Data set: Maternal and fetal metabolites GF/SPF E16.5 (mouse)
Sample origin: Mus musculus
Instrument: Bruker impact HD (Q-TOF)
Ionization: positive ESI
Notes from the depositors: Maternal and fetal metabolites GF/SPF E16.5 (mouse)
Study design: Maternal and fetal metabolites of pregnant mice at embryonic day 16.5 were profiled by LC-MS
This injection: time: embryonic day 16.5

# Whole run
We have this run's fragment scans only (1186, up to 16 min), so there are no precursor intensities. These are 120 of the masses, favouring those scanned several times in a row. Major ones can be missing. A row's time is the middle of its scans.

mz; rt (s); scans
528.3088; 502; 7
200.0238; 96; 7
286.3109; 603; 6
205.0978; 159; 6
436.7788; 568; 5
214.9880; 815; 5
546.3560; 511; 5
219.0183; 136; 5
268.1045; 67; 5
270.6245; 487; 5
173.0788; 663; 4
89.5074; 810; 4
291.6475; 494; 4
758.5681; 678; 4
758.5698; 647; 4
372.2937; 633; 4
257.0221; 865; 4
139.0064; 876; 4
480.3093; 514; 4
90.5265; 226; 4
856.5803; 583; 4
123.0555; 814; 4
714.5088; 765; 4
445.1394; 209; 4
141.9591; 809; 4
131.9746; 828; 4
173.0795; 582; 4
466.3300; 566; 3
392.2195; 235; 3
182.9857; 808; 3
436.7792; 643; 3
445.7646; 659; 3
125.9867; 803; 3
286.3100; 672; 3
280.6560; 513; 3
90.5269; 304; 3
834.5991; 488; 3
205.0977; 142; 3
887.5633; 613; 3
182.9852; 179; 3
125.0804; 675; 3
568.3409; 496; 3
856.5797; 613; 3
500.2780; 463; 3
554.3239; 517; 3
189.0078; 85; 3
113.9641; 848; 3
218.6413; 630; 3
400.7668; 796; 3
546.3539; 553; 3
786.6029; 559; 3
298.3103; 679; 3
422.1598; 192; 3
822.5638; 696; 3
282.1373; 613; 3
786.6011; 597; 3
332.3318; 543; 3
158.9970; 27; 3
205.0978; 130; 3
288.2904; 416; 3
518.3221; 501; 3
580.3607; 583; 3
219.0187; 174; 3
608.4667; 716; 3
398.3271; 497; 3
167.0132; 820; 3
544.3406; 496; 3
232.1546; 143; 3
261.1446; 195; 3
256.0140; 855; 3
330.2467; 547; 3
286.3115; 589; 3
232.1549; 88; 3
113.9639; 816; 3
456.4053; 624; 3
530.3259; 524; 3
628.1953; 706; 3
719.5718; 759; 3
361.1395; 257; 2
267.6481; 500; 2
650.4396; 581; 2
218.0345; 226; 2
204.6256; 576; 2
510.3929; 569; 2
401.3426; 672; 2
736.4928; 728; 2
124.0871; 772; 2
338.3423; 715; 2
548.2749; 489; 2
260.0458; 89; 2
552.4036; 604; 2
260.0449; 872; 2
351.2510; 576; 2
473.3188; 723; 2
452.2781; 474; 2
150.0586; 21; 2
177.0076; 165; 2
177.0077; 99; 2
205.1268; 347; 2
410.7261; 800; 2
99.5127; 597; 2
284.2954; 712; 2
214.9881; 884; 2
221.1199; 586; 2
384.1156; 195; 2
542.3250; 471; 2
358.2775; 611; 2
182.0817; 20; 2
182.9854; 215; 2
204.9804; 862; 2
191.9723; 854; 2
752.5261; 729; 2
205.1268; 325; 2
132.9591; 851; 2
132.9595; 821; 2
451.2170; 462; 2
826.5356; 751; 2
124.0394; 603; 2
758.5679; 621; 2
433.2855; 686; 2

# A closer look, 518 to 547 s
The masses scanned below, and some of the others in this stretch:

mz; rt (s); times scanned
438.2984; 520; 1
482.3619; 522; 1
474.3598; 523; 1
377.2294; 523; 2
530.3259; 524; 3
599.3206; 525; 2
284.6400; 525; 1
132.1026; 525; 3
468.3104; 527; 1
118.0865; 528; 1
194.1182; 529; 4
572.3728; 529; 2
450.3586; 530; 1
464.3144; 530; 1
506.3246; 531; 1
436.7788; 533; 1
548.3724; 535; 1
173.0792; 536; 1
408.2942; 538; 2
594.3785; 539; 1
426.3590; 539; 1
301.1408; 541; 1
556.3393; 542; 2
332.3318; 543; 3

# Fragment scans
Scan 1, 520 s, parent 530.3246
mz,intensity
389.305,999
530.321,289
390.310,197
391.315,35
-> lysophosphatidylethanolamine; LPE 22:4; C27H48NO7P; [M+H]+. Double-bond position and branching are not determined.
Assigned peaks: 389.305 C25H41O3+

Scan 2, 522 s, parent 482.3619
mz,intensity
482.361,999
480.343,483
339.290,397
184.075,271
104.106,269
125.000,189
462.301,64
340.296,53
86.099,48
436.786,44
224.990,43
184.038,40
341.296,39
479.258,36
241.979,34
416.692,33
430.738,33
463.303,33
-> Ion formula probably C24H53NO6P+. A better scan would help confirm this.

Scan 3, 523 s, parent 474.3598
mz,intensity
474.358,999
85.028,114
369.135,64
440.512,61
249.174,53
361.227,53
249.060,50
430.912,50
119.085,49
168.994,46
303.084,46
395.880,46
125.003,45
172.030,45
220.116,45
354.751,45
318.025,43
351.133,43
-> Ion formula probably C29H48NO4+. A better scan would help confirm this.

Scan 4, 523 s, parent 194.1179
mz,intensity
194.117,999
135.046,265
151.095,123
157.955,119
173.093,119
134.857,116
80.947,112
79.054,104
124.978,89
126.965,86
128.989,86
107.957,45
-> Ion formula probably C11H16NO2+.

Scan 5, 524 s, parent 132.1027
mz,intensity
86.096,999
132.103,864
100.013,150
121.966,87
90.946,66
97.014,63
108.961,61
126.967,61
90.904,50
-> Neutral losses: CH2O2 to 86.096. No confident formula. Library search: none.

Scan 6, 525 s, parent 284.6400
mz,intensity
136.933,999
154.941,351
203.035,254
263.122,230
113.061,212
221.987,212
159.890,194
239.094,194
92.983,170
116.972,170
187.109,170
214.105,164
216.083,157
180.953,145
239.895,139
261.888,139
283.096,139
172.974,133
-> Likely inorganic or metal-containing ion. (p = 0.65)

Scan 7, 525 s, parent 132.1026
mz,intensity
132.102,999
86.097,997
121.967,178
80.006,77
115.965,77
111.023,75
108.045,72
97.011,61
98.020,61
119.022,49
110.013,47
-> Likely formula C6H13NO2 ([M+H]+, ion C6H14NO2+). A better scan would help confirm this. (p = 0.72).
Assigned peaks: 86.097 C5H12N+ (loss of CH2O2); 132.102 precursor
Chance of each structure for C6H13NO2 [M+H]+: Leucine, CC(C)CC(N)C(=O)O, p=0.47; Isoleucine, CCC(C)C(N)C(=O)O, p=0.04; other, p=0.49

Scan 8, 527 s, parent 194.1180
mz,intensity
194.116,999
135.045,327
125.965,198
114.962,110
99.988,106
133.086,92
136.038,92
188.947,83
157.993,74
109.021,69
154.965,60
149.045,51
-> Neutral losses: C3H9N to 135.045. No confident formula. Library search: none.

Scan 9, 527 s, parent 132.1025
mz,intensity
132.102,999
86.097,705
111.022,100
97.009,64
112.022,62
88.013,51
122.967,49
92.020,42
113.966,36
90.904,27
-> Likely formula C6H13NO2 ([M+H]+, ion C6H14NO2+). (p = 0.86). Likely class: Carboxylic acids and derivatives. A better scan would help confirm this.
Assigned peaks: 86.097 C5H12N+ (loss of CH2O2); 132.102 precursor
Chance of each structure for C6H13NO2 [M+H]+: Isoleucine, CCC(C)C(N)C(=O)O, p=0.08; Leucine, CC(C)CC(N)C(=O)O, p=0.05; other, p=0.87

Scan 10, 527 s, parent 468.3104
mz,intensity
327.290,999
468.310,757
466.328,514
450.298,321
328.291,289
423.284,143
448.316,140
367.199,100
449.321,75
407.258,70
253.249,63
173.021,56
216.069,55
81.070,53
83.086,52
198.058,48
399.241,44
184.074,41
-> Lipid: LPE 17:0 (C22H46NO7P, [M+H]+).
Assigned peaks: 81.070 C6H9+; 83.086 C6H11+; 173.021 C3H10O6P+; 327.290 C20H39O3+; 407.258 C20H40O6P+ (loss of C2H7NO); 450.298 C22H45NO6P+ (loss of H2O); 468.310 precursor

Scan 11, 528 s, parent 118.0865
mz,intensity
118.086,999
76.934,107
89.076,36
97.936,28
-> The ion is C5H12NO2+.

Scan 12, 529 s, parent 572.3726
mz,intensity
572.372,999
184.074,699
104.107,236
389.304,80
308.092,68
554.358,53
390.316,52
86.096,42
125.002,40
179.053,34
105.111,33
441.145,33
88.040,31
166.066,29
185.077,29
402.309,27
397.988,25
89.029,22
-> [M+H]+ of LPC 22:4, C30H54NO7P (rule-based lipid annotation).
Assigned peaks: 86.096 C5H12N+; 88.040 C3H6NO2+; 104.107 C5H14NO+; 166.066 C12H8N+; 184.074 C5H15NO4P+; 390.316 C28H40N+; 572.372 precursor

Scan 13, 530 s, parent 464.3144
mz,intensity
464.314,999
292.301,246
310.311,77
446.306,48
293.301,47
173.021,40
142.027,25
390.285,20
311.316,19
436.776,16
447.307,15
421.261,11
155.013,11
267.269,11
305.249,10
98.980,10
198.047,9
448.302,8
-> Level 3: C23H46NO6P | [M+H]+ | LPE O-18:2 or isomer. The chain is known only by its carbons and double bonds. (ether lysophosphatidylethanolamine).
Assigned peaks: 173.021 C3H10O6P+; 292.301 C20H38N+; 310.311 C20H40NO+; 446.306 C23H45NO5P+ (loss of H2O); 464.314 precursor

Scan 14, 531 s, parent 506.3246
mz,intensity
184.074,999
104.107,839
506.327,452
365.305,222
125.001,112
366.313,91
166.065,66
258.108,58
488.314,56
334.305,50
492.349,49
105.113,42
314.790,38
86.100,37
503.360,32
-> The ion is C25H49NO7P+. (p = 0.99). Likely class: Glycerophospholipids.
Assigned peaks: 104.107 C5H14NO+; 125.001 C2H6O4P+; 166.065 C12H8N+; 184.074 C5H15NO4P+; 365.305 C23H41O3+; 488.314 C25H47NO6P+ (loss of H2O); 506.327 precursor

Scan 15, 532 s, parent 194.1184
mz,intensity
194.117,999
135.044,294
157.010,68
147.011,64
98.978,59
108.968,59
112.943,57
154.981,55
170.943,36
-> Ion formula probably C11H16NO2+. A better scan would help confirm this.

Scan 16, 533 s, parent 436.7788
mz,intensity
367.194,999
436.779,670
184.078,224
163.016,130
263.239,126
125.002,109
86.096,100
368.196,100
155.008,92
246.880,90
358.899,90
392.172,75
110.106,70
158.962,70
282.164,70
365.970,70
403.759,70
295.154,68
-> No confident formula. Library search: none.

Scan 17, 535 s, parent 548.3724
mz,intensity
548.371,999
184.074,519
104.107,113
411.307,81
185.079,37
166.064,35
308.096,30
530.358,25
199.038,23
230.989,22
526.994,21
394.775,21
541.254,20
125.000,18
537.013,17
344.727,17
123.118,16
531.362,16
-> Fragments are those of a lysophosphatidylcholine. Mass fits LPC 20:2, C28H54NO7P, as [M+H]+.
Assigned peaks: 104.107 C5H14NO+; 166.064 C5H13NO3P+; 184.074 C5H15NO4P+; 199.038 C5H12O6P+; 548.371 precursor

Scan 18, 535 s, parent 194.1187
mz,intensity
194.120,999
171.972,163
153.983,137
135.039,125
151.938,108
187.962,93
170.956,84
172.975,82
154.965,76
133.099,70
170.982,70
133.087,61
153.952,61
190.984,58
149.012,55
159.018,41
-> Ion formula probably C11H16NO2+. A better scan would help confirm this.

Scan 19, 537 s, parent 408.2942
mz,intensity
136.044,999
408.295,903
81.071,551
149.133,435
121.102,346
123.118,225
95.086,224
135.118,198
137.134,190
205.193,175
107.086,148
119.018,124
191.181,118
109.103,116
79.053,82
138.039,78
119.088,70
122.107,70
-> Likely formula C24H41NO2S ([M+H]+, ion C24H42NO2S+). (p = 0.93). Likely class: Prenol lipids.
Assigned peaks: 95.086 C7H11+; 107.086 C8H11+; 121.102 C9H13+; 123.118 C9H15+; 135.118 C10H15+; 136.044 C4H10NO2S+; 149.133 C11H17+; 191.181 C14H23+; 408.295 precursor
Chance of each structure for C24H41NO2S [M+H]+: COC(=O)C(N)CSCC=C(C)CCC=C(C)CCC=C(C)CCC=C(C)C, p=0.33; COC(=O)C(CS)NCC=C(C)CCC=C(C)CCC=C(C)CCC=C(C)C, p=0.05; COC(=O)C(N)CSC(C=C(C)CCC=C(C)C)CC=C(C)CCC=C(C)C, p=0.03; other, p=0.59

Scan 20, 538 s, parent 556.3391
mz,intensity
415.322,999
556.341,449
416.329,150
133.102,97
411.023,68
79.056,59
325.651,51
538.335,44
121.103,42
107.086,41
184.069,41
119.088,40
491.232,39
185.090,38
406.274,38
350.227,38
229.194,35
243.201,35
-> Level 3: LPE 24:5 | C29H50NO7P | [M+H]+.
Assigned peaks: 107.086 C8H11+; 133.102 C10H13+; 415.322 C27H43O3+; 416.329 C23H47NO3P+; 556.341 precursor

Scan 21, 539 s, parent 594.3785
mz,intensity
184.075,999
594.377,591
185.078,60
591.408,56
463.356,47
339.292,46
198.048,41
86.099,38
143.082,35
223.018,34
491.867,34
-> A weak lead: PC 21:1;O, C29H56NO9P, [M+H]+. A better scan would help confirm this. (p = 0.58).
Assigned peaks: 184.075 C5H15NO4P+; 463.356 C25H52O5P+; 594.377 precursor

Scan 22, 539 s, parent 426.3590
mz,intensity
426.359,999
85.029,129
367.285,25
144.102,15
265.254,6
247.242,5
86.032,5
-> Level 3: CAR 18:1 | C25H47NO4 | [M+H]+. Double-bond position and branching are not determined.
Assigned peaks: 85.029 C4H5O2+; 144.102 C7H14NO2+; 247.242 C18H31+; 265.254 C18H33O+; 367.285 C22H39O4+ (loss of C3H9N); 426.359 precursor

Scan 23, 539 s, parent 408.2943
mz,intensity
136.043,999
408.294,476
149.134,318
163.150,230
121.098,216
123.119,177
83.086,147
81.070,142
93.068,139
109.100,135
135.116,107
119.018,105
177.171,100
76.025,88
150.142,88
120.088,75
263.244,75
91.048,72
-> No confident formula. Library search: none.

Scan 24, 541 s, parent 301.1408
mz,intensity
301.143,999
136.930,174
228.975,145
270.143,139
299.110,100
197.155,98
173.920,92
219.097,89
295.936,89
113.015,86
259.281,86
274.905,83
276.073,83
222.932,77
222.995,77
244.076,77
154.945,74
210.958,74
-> The ion is C16H22NaO4+. Another ion of the same compound would help confirm this.

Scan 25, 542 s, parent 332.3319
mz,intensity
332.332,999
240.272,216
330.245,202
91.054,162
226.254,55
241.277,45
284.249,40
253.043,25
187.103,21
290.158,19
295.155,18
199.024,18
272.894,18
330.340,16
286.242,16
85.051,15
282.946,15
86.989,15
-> Ion formula probably C23H42N+.

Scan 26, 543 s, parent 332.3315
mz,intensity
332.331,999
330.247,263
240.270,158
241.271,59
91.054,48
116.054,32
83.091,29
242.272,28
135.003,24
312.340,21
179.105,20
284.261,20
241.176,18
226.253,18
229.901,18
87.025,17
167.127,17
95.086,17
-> The ion is C23H42N+.

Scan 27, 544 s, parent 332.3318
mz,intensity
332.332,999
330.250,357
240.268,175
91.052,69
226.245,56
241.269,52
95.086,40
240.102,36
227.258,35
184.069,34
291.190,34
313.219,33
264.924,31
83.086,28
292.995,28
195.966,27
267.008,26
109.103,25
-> Ion formula probably C23H42N+.

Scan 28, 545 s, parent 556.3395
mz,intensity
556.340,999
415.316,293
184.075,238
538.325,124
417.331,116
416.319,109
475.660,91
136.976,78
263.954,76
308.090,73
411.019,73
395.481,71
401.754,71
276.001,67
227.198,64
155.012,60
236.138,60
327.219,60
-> Ion formula probably C29H51NO7P+.

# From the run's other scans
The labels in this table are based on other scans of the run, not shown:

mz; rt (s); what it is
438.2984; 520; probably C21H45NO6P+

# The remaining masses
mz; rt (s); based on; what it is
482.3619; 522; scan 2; tentatively C24H53NO6P+
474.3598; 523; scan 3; tentatively C29H48NO4+
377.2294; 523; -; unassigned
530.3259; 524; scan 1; LPE 22:4, C27H48NO7P [M+H]+
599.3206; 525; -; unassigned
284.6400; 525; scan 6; probably an inorganic or metal-containing ion
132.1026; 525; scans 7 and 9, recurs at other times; probably C6H13NO2 [M+H]+ (perhaps background, or a peak's tail)
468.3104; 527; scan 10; LPE 17:0, C22H46NO7P [M+H]+
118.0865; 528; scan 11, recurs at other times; probably C5H12NO2+ (perhaps background, or a peak's tail)
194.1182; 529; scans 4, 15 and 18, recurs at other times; tentatively C11H16NO2+ (perhaps background, or a peak's tail)
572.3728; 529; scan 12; LPC 22:4, C30H54NO7P [M+H]+
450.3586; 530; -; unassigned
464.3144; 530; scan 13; tentatively LPE O-18:2 or an isomer, C23H46NO6P [M+H]+
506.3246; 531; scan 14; C25H49NO7P+
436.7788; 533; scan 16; unassigned
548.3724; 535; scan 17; LPC 20:2, C28H54NO7P [M+H]+
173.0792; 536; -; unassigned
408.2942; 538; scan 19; probably C24H41NO2S [M+H]+
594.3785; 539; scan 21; tentatively PC 21:1;O, C29H56NO9P [M+H]+
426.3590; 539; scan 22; CAR 18:1, C25H47NO4 [M+H]+
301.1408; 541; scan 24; probably C16H22NaO4+
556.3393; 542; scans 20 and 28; LPE 24:5, C29H50NO7P [M+H]+
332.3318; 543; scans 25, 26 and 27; tentatively C23H42N+